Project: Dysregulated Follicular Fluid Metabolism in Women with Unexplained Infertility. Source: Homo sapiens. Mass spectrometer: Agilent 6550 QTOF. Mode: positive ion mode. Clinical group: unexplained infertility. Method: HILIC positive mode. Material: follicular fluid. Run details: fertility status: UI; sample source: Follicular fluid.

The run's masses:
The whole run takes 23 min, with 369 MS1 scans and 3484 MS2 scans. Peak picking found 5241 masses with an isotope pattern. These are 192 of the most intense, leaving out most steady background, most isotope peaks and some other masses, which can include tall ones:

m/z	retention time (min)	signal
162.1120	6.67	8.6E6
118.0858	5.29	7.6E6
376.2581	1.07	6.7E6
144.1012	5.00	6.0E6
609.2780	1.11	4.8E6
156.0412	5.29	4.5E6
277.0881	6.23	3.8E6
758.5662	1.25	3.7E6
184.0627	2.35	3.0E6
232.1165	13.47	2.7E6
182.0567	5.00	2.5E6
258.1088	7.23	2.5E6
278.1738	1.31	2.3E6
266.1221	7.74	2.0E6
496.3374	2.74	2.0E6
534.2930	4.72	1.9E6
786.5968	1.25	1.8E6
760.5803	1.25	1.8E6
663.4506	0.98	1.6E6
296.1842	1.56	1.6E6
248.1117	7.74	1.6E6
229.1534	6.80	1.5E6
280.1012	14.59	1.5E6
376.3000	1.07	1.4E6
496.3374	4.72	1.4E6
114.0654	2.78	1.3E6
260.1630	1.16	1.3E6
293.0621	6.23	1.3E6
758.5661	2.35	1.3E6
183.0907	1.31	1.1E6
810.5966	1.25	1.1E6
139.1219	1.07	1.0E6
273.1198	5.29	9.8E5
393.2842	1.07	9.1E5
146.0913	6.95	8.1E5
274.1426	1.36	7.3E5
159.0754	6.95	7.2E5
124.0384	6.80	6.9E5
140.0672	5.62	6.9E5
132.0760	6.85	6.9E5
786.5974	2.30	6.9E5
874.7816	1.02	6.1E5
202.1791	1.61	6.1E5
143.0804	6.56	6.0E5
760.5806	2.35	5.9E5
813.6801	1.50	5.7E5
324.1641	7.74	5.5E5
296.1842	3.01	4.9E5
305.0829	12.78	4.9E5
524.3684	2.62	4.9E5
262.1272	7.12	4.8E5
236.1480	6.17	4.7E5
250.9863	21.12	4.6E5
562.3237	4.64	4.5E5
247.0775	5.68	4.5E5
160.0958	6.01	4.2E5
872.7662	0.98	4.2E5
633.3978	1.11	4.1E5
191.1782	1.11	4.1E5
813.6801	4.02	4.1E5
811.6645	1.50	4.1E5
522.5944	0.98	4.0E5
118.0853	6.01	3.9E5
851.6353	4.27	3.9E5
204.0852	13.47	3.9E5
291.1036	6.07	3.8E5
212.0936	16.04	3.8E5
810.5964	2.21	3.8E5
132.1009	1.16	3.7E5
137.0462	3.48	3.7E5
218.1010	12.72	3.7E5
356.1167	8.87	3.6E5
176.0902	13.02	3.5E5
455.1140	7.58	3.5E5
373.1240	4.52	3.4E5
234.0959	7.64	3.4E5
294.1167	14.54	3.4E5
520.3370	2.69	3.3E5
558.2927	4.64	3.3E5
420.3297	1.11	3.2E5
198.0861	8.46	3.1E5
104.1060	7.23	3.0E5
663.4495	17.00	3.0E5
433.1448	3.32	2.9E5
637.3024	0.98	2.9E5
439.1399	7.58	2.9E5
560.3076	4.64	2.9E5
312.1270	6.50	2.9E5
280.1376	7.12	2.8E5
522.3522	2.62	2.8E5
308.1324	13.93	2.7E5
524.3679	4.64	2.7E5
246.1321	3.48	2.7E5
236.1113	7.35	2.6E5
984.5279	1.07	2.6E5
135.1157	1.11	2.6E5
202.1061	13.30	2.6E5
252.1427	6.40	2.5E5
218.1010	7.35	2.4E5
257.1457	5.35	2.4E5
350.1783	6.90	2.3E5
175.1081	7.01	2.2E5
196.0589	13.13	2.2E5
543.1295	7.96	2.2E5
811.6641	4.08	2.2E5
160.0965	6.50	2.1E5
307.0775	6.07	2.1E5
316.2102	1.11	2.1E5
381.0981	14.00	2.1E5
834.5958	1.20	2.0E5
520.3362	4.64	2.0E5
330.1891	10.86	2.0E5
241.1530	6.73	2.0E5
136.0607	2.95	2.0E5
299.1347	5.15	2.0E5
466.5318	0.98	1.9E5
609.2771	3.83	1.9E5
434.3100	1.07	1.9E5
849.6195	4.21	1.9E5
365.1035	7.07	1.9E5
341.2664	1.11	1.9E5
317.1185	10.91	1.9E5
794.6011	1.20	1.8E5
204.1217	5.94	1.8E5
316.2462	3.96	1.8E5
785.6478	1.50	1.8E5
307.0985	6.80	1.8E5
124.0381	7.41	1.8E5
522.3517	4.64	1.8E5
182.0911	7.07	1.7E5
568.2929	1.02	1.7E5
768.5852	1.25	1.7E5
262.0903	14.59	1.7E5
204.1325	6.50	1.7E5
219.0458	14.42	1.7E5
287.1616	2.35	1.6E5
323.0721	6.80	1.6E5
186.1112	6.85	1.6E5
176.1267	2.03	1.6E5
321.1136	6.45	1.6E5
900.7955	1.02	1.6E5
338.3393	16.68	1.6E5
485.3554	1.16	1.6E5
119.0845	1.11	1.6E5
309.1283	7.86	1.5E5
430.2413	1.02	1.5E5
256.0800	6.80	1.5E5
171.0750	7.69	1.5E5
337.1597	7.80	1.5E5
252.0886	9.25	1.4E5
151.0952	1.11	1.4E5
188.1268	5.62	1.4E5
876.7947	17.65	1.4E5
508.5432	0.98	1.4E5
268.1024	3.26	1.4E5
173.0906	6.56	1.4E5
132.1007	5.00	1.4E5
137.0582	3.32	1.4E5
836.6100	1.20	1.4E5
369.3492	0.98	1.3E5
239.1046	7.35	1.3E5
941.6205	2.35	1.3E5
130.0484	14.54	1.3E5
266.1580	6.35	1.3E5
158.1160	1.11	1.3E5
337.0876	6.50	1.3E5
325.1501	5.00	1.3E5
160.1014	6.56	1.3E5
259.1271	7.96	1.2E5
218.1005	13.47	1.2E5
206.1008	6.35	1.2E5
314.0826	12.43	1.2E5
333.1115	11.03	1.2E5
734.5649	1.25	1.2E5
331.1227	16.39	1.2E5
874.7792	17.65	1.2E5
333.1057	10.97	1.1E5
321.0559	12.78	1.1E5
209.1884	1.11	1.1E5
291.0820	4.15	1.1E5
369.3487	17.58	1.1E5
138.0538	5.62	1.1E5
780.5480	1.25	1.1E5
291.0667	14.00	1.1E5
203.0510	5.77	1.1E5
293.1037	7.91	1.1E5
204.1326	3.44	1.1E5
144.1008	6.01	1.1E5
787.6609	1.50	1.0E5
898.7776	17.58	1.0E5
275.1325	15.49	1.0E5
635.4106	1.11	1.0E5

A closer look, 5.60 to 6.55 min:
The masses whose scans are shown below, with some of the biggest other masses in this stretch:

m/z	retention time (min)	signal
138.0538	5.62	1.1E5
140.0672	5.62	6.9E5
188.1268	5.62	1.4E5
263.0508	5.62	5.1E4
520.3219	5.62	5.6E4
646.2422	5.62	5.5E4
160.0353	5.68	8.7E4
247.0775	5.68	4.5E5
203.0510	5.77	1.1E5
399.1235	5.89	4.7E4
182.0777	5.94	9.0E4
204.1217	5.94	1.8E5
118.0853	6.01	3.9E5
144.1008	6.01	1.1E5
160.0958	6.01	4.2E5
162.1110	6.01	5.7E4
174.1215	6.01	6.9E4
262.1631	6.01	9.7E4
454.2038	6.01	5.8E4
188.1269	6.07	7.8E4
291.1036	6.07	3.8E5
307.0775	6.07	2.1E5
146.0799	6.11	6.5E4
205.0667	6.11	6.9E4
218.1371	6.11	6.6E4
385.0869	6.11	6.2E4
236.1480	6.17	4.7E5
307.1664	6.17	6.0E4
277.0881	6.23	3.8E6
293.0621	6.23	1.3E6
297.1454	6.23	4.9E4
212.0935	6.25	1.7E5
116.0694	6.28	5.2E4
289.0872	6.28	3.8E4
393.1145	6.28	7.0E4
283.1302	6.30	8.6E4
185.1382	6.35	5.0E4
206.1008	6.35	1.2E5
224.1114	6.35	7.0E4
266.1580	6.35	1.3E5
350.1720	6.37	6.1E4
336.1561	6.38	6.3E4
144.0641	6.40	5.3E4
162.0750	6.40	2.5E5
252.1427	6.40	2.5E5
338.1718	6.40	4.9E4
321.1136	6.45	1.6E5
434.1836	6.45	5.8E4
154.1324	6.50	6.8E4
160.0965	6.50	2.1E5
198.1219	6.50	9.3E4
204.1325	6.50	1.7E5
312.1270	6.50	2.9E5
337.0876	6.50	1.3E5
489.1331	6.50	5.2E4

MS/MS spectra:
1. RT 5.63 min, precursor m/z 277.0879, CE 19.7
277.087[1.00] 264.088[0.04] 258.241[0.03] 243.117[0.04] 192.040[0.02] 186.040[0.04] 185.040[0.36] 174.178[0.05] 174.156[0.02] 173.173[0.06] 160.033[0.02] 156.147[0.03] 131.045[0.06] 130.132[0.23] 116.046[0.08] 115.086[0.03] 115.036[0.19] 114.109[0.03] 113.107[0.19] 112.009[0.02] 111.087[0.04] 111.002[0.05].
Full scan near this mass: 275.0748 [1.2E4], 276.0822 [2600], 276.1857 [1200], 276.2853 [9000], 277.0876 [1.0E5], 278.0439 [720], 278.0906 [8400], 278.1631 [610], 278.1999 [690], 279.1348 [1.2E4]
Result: Precursor loses C6H10O5 to 115.036. Small ions: 115.086 C5H11N2O+. No formula scored well. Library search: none.

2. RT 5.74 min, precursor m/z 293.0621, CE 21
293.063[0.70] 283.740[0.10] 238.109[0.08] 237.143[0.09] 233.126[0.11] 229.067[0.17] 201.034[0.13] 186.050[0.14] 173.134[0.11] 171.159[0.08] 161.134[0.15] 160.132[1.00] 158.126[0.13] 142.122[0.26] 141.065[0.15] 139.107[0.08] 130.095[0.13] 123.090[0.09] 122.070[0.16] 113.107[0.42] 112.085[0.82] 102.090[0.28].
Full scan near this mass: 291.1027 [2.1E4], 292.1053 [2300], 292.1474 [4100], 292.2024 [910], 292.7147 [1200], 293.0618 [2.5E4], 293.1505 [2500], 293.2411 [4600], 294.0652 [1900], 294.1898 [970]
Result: Small ions: 122.070 C6H8N3+, 102.090 C5H12NO+. No formula scored well. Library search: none.

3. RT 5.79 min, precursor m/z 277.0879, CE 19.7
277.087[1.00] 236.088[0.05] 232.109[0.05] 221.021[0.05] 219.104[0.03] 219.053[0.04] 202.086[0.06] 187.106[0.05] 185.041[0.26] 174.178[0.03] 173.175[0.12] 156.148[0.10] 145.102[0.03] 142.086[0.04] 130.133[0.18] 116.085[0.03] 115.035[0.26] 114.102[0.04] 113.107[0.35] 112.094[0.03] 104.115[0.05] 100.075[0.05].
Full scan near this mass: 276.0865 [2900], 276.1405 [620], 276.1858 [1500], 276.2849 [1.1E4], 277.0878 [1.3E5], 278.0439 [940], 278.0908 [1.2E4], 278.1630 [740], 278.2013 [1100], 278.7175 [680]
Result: Precursor loses C6H10O5 to 115.035. No formula scored well. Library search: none.

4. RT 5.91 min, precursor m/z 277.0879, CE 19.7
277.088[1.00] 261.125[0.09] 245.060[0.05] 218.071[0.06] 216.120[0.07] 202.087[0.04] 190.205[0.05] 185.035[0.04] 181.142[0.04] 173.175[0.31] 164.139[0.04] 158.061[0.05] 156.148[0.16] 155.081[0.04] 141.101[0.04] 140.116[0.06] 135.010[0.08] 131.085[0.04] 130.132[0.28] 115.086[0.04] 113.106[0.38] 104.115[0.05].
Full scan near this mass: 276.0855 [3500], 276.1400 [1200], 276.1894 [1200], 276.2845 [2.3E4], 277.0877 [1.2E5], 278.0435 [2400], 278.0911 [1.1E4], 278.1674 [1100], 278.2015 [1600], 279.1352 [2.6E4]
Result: Small ions: 141.101 C7H13N2O+, 115.086 C5H11N2O+, 113.106 C6H13N2+. No formula scored well. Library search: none.

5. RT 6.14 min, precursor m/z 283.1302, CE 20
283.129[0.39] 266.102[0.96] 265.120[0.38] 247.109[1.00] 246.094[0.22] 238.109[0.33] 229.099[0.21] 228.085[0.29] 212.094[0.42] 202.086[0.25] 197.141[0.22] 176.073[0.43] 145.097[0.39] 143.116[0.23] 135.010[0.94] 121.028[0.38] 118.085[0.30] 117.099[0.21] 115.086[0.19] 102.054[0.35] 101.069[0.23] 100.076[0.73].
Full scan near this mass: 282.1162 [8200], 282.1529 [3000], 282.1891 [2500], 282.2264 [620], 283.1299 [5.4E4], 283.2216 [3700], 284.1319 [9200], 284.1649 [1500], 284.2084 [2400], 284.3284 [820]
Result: Likely formula C10H22N2O5S ([M+H]+, ion C10H23N2O5S+). (p = 0.73).
Fragment ions:
  283.129 C10H23N2O5S+ (precursor)
  266.102 C10H20NO5S+ (loss of NH3)
  265.120 C10H21N2O4S+ (loss of H2O)
  247.109 C10H19N2O3S+ (loss of 2 H2O)
  238.109 C9H20NO4S+ (loss of CH3NO)
  176.073 C7H14NO2S+
  143.116 C7H15N2O+
  135.010 C4H7O3S+
  118.085 C5H12NO2+
  115.086 C5H11N2O+
  102.054 C4H8NO2+
  101.069 C4H9N2O+
  100.076 C5H10NO+

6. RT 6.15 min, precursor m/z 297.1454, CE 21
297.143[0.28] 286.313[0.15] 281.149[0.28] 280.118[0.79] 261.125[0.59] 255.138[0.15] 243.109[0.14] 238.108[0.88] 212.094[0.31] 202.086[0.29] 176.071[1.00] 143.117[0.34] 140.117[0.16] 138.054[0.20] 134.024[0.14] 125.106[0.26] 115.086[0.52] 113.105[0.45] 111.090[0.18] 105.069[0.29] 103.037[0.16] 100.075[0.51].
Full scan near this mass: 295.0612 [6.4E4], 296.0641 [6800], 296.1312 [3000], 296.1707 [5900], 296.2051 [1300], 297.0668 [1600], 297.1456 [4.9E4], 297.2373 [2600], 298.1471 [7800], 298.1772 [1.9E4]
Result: Precursor loses NH3 to 280.118. Small ions: 143.117 C7H15N2O+, 140.117 C7H14N3+, 125.106 C7H13N2+, 115.086 C5H11N2O+, 105.069 C8H9+. No formula scored well. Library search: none.

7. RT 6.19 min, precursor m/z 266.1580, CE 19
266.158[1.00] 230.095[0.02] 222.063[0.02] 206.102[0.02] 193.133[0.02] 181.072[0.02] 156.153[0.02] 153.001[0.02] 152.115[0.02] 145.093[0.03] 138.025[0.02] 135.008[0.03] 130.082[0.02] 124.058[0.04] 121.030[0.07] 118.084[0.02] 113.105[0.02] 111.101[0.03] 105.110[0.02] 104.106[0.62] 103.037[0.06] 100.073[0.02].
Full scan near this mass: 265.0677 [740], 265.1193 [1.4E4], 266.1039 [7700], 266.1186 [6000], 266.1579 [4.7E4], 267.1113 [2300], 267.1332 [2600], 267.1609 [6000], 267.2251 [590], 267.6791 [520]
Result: Tentative composition C11H24NO6+. (p = 0.56).
Fragment ions:
  266.158 C11H24NO6+ (precursor)
  104.106 C5H14NO+
  103.037 C4H7O3+

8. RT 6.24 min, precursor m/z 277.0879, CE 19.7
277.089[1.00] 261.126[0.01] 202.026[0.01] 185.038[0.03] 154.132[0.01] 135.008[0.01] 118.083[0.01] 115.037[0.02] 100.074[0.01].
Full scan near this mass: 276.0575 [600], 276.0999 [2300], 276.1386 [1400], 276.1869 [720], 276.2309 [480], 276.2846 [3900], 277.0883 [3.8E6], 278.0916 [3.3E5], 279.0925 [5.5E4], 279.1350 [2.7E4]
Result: Precursor loses C6H10O5 to 115.037. No formula scored well. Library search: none.

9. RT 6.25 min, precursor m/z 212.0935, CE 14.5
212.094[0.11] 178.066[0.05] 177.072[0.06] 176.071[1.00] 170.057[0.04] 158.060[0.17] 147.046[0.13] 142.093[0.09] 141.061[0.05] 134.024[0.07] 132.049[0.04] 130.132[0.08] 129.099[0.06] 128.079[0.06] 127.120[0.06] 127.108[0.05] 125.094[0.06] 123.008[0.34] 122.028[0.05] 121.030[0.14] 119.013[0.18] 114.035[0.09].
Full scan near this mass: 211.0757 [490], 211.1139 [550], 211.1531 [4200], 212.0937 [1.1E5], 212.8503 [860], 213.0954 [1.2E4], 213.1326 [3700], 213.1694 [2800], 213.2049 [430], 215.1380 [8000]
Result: Precursor loses 2 H2O to 176.071, C3H9NO2 to 121.030. No formula scored well. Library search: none.

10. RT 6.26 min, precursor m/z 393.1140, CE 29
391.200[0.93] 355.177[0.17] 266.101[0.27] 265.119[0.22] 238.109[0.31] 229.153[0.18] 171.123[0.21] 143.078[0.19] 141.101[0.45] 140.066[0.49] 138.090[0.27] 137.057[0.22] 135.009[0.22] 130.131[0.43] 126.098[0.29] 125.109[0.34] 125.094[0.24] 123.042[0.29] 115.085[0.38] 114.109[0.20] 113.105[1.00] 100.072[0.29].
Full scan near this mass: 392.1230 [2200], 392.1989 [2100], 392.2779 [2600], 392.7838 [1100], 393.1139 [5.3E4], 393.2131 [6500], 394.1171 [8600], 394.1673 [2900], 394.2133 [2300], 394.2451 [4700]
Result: Small ions: 171.123 C7H15N4O+, 138.090 C8H12NO+. No formula scored well. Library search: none.

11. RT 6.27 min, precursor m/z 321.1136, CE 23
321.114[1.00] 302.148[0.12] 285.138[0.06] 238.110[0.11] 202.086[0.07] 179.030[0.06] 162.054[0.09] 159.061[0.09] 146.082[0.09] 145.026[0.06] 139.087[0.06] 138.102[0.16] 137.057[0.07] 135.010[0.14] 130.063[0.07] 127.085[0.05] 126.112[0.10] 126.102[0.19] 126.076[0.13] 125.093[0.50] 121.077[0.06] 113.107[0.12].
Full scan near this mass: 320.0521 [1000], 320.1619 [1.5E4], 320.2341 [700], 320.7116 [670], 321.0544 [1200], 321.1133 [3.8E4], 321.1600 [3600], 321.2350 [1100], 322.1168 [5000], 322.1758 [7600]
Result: Precursor loses C6H10O5 to 159.061. Small ions: 127.085 C6H11N2O+, 126.102 C6H12N3+. No formula scored well. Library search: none.

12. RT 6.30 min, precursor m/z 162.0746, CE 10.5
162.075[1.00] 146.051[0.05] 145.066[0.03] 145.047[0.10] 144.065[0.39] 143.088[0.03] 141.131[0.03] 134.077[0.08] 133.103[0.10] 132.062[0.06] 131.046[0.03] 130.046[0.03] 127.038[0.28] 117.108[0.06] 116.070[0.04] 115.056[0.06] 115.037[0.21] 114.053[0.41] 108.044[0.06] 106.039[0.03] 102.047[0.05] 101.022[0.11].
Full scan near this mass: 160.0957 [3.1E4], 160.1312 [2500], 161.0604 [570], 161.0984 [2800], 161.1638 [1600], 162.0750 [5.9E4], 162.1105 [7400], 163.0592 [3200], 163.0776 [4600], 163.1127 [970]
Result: Ion formula C6H12NO4+; adduct and structure open. (p = 0.96).
Fragment ions:
  162.075 C6H12NO4+ (precursor)
  145.047 C6H9O4+ (loss of NH3)
  144.065 C6H10NO3+ (loss of H2O)
  127.038 C6H7O3+ (loss of H2O + NH3)
  116.070 C5H10NO2+ (loss of CH2O2)
  115.037 C5H7O3+ (loss of CH5NO)
  114.053 C5H8NO2+ (loss of CH4O2)
  101.022 C4H5O3+ (loss of C2H7NO)

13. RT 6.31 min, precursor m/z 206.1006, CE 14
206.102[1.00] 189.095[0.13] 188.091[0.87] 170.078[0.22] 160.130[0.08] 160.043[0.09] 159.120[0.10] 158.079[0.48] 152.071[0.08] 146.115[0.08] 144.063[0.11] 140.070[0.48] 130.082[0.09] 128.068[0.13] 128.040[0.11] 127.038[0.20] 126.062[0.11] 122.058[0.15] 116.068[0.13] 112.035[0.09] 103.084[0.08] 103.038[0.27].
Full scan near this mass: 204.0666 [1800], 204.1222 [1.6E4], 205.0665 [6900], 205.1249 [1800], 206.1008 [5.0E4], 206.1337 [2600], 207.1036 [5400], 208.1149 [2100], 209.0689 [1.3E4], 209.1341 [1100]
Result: Likely formula C8H17NO6 ([M+H-H2O]+, ion C8H16NO5+). Another ion of the same compound would help confirm this. (p = 0.80).
Fragment ions:
  206.102 C8H16NO5+ (precursor)
  188.091 C8H14NO4+ (loss of H2O)
  158.079 C7H12NO3+ (loss of CH4O2)
  127.038 C6H7O3+
  122.058 C7H8NO+
  103.038 C4H7O3+

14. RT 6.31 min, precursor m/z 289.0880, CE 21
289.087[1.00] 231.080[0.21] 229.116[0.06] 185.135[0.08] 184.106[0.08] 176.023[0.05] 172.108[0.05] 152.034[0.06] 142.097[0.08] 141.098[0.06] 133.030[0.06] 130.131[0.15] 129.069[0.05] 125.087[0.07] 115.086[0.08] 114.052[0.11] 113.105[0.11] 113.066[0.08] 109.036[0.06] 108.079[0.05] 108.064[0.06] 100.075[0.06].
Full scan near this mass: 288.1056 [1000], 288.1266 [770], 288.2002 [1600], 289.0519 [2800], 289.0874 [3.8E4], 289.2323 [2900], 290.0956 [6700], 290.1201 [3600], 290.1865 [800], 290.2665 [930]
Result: Small ions: 142.097 C6H12N3O+, 129.069 C10H9+, 115.086 C5H11N2O+. No formula scored well. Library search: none.

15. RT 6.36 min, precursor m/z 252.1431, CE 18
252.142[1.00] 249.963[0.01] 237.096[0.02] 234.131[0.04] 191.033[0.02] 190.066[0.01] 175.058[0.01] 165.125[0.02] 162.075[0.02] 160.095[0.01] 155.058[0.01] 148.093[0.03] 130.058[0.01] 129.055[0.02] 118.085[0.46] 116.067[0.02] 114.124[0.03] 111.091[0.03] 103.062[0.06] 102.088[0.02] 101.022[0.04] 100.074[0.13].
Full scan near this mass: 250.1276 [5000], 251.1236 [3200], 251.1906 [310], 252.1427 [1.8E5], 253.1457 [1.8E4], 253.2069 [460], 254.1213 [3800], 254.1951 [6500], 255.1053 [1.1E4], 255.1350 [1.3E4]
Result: Small ions: 118.085 C5H12NO2+. Formula candidates: C10H22NO6+, score 0.39. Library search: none.

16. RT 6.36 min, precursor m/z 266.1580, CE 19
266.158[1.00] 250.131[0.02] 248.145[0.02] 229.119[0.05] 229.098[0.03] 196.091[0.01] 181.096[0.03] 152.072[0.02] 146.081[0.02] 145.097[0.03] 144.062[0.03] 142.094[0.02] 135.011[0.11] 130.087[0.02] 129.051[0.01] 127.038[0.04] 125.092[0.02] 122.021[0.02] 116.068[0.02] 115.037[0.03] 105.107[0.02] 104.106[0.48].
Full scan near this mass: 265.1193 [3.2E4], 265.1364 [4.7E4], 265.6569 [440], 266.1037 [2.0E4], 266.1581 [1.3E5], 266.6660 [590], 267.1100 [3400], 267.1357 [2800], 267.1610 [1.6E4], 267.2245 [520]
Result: Precursor loses C6H10O5 to 104.106. Formula candidates: C11H24NO6+, score 0.62. Top candidate: [M+H]+ of C11H23NO6. Assuming C11H24NO6+: peaks explained: 127.038 C6H7O3+, 115.037 C5H7O3+, 104.106 C5H14NO+. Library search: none.

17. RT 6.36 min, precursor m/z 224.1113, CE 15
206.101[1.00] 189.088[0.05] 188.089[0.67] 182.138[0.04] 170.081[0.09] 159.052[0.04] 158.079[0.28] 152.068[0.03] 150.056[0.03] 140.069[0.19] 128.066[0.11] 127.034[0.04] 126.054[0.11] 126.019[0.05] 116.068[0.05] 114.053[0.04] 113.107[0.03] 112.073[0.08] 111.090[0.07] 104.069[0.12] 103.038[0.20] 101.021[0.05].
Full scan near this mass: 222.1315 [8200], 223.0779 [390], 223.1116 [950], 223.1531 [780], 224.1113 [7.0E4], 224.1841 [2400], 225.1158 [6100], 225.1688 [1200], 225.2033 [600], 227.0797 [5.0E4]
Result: Elutes with scan 13, and the two masses fit one molecule, C8H17NO6, as [M+H-H2O]+ there and [M+H]+ here. That would make the ion C8H18NO6+.
Fragment ions:
  206.101 C8H16NO5+ (loss of H2O)
  188.089 C8H14NO4+ (loss of 2 H2O)
  158.079 C7H12NO3+
  140.069 C7H10NO2+
  126.054 C6H8NO2+
  114.053 C5H8NO2+
  104.069 C4H10NO2+
  103.038 C4H7O3+
  101.021 C4H5O3+
Candidates for C8H17NO6 [M+H]+, with the chance of each:
  0.15 2-(2-aminoethoxy)-3,4,5,6-tetrahydroxyhexanal, NCCOC(C=O)C(O)C(O)C(O)CO
  0.13 O=CC(NCCO)C(O)C(O)C(O)CO (in silico)
  0.04 2-(dimethylaminooxy)-3,4,5,6-tetrahydroxyhexanal, CN(C)OC(C=O)C(O)C(O)C(O)CO
  0.68 not listed

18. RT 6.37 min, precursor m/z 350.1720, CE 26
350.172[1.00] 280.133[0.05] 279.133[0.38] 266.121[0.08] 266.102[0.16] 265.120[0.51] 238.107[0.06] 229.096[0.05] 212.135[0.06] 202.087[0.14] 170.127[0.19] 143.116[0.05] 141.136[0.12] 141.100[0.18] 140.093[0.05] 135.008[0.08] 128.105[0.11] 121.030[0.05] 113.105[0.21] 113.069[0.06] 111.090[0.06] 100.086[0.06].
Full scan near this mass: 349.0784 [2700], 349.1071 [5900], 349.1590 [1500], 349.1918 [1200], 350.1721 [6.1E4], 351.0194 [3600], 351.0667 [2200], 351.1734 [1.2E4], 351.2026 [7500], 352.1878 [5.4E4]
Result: Reads as iron adduct ion (FeC15H34O5+). (p = 0.57)

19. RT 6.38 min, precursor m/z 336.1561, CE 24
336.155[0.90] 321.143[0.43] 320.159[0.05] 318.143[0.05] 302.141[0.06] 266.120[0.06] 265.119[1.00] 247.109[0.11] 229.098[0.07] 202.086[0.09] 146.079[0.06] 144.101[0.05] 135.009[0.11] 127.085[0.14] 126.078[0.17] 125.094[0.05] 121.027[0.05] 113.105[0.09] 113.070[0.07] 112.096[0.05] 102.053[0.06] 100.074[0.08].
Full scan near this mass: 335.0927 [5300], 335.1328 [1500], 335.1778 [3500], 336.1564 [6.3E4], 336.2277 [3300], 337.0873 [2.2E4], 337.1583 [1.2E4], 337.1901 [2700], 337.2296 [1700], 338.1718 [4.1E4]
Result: Small ions: 127.085 C6H11N2O+, 113.070 C5H9N2O+. No formula scored well. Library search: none.

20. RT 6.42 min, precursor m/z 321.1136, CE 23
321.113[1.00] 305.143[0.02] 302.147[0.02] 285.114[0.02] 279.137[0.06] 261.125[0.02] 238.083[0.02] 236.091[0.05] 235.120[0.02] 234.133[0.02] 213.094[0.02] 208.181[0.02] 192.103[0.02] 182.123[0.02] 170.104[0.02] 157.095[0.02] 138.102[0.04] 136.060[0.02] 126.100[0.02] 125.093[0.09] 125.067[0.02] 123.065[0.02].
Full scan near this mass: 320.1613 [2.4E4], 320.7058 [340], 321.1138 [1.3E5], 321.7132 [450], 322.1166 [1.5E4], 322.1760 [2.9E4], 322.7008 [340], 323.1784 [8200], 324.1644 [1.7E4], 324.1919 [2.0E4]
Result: Small ions: 123.065 C5H7N4+. No formula scored well. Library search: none.

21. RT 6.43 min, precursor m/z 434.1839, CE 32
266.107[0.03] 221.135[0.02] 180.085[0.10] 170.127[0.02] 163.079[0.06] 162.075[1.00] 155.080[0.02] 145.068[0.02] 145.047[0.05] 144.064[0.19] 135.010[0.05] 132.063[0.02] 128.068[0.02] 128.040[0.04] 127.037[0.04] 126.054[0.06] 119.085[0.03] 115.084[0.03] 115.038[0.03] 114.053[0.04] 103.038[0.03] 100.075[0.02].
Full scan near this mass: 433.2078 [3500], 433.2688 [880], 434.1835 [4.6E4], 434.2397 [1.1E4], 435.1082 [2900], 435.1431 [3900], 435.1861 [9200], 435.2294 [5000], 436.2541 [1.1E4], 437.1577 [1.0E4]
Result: Small ions: 162.075 C6H12NO4+, 144.064 C6H10NO3+, 126.054 C6H8NO2+. No formula scored well. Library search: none.

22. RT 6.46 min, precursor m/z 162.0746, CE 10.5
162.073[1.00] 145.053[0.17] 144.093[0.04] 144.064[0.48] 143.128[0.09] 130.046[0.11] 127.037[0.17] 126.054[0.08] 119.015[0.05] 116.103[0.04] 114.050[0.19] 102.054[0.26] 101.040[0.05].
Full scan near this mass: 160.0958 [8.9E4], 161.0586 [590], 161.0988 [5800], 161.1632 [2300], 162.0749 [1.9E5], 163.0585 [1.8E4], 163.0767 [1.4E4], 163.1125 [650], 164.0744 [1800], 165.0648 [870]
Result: Likely formula C6H11NO4 ([M+H]+, ion C6H12NO4+). (p = 0.85).
Fragment ions:
  162.073 C6H12NO4+ (precursor)
  144.064 C6H10NO3+ (loss of H2O)
  127.037 C6H7O3+ (loss of H2O + NH3)
  126.054 C6H8NO2+ (loss of 2 H2O)
  102.054 C4H8NO2+ (loss of C2H4O2)

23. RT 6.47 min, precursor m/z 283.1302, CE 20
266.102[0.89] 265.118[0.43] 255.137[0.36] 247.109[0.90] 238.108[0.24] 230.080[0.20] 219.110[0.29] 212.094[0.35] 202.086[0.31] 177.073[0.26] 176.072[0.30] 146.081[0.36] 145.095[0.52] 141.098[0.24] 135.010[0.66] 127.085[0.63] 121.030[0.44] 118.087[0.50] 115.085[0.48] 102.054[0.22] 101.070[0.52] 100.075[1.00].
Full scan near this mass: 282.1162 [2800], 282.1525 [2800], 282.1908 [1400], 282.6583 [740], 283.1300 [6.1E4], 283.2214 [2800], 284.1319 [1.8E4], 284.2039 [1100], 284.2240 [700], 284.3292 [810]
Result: Precursor loses NH3 to 266.102, H2O to 265.118, 2 H2O to 247.109, CH3NO to 238.108. Small ions: 127.085 C6H11N2O+, 115.085 C5H11N2O+, 102.054 C4H8NO2+, 101.070 C4H9N2O+, 100.075 C5H10NO+. No formula scored well. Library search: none.

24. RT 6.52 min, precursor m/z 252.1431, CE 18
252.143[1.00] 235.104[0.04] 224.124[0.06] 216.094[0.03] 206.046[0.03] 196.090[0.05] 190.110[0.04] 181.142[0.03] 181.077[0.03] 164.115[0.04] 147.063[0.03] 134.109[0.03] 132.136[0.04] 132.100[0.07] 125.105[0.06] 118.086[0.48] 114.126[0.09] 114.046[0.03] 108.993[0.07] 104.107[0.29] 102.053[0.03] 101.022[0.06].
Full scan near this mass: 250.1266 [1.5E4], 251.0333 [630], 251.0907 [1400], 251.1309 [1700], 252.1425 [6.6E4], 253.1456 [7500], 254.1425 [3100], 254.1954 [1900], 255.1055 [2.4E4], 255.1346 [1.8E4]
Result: Small ions: 114.126 C7H16N+. No formula scored well. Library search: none.

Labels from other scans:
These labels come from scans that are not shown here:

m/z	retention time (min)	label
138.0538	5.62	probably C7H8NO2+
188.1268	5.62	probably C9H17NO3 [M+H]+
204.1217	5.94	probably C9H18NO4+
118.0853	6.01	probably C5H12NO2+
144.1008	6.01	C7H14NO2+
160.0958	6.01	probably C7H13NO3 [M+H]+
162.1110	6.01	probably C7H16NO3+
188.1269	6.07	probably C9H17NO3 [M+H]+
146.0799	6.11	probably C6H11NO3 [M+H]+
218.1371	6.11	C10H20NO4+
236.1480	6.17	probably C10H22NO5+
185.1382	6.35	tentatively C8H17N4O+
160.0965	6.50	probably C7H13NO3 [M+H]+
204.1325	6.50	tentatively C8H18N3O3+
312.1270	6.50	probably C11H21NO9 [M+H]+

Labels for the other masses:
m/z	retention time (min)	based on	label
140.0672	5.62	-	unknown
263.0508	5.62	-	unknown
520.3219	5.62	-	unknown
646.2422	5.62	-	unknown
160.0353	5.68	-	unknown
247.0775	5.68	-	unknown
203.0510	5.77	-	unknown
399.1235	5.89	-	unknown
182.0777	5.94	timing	probably [M+Na]+ of the molecule that gives 160.0958 (C7H13NO3)
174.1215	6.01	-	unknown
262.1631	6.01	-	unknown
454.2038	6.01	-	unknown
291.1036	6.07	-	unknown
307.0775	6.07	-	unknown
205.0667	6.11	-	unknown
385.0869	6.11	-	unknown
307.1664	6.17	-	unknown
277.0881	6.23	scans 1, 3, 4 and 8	unknown
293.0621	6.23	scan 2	unknown
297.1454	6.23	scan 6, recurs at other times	unknown (perhaps background, or a peak's tail)
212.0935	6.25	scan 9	unknown
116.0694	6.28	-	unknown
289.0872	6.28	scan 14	unknown
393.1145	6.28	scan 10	unknown
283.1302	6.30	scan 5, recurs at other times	probably C10H22N2O5S [M+H]+ (perhaps background, or a peak's tail)
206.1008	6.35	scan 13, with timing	probably [M+H-H2O]+ of the molecule that gives 224.1114 (C8H17NO6)
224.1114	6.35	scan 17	probably C8H17NO6 [M+H]+
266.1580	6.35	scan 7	tentatively C11H24NO6+
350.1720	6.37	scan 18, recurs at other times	probably an iron adduct ion (perhaps background, or a peak's tail)
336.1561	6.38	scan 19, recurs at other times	unknown (perhaps background, or a peak's tail)
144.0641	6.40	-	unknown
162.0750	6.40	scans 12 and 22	probably C6H11NO4 [M+H]+
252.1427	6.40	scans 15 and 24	unknown
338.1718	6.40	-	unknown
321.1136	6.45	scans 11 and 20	unknown
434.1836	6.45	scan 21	unknown
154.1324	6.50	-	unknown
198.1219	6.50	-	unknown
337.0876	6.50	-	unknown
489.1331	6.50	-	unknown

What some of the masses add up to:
- At 6.01 min, 2 masses probably come from one molecule, C7H13NO3: 160.0958 [M+H]+ and 182.0777 [M+Na]+.
- At 6.35 min, 2 masses probably come from one molecule, C8H17NO6: 224.1114 [M+H]+ and 206.1008 [M+H-H2O]+.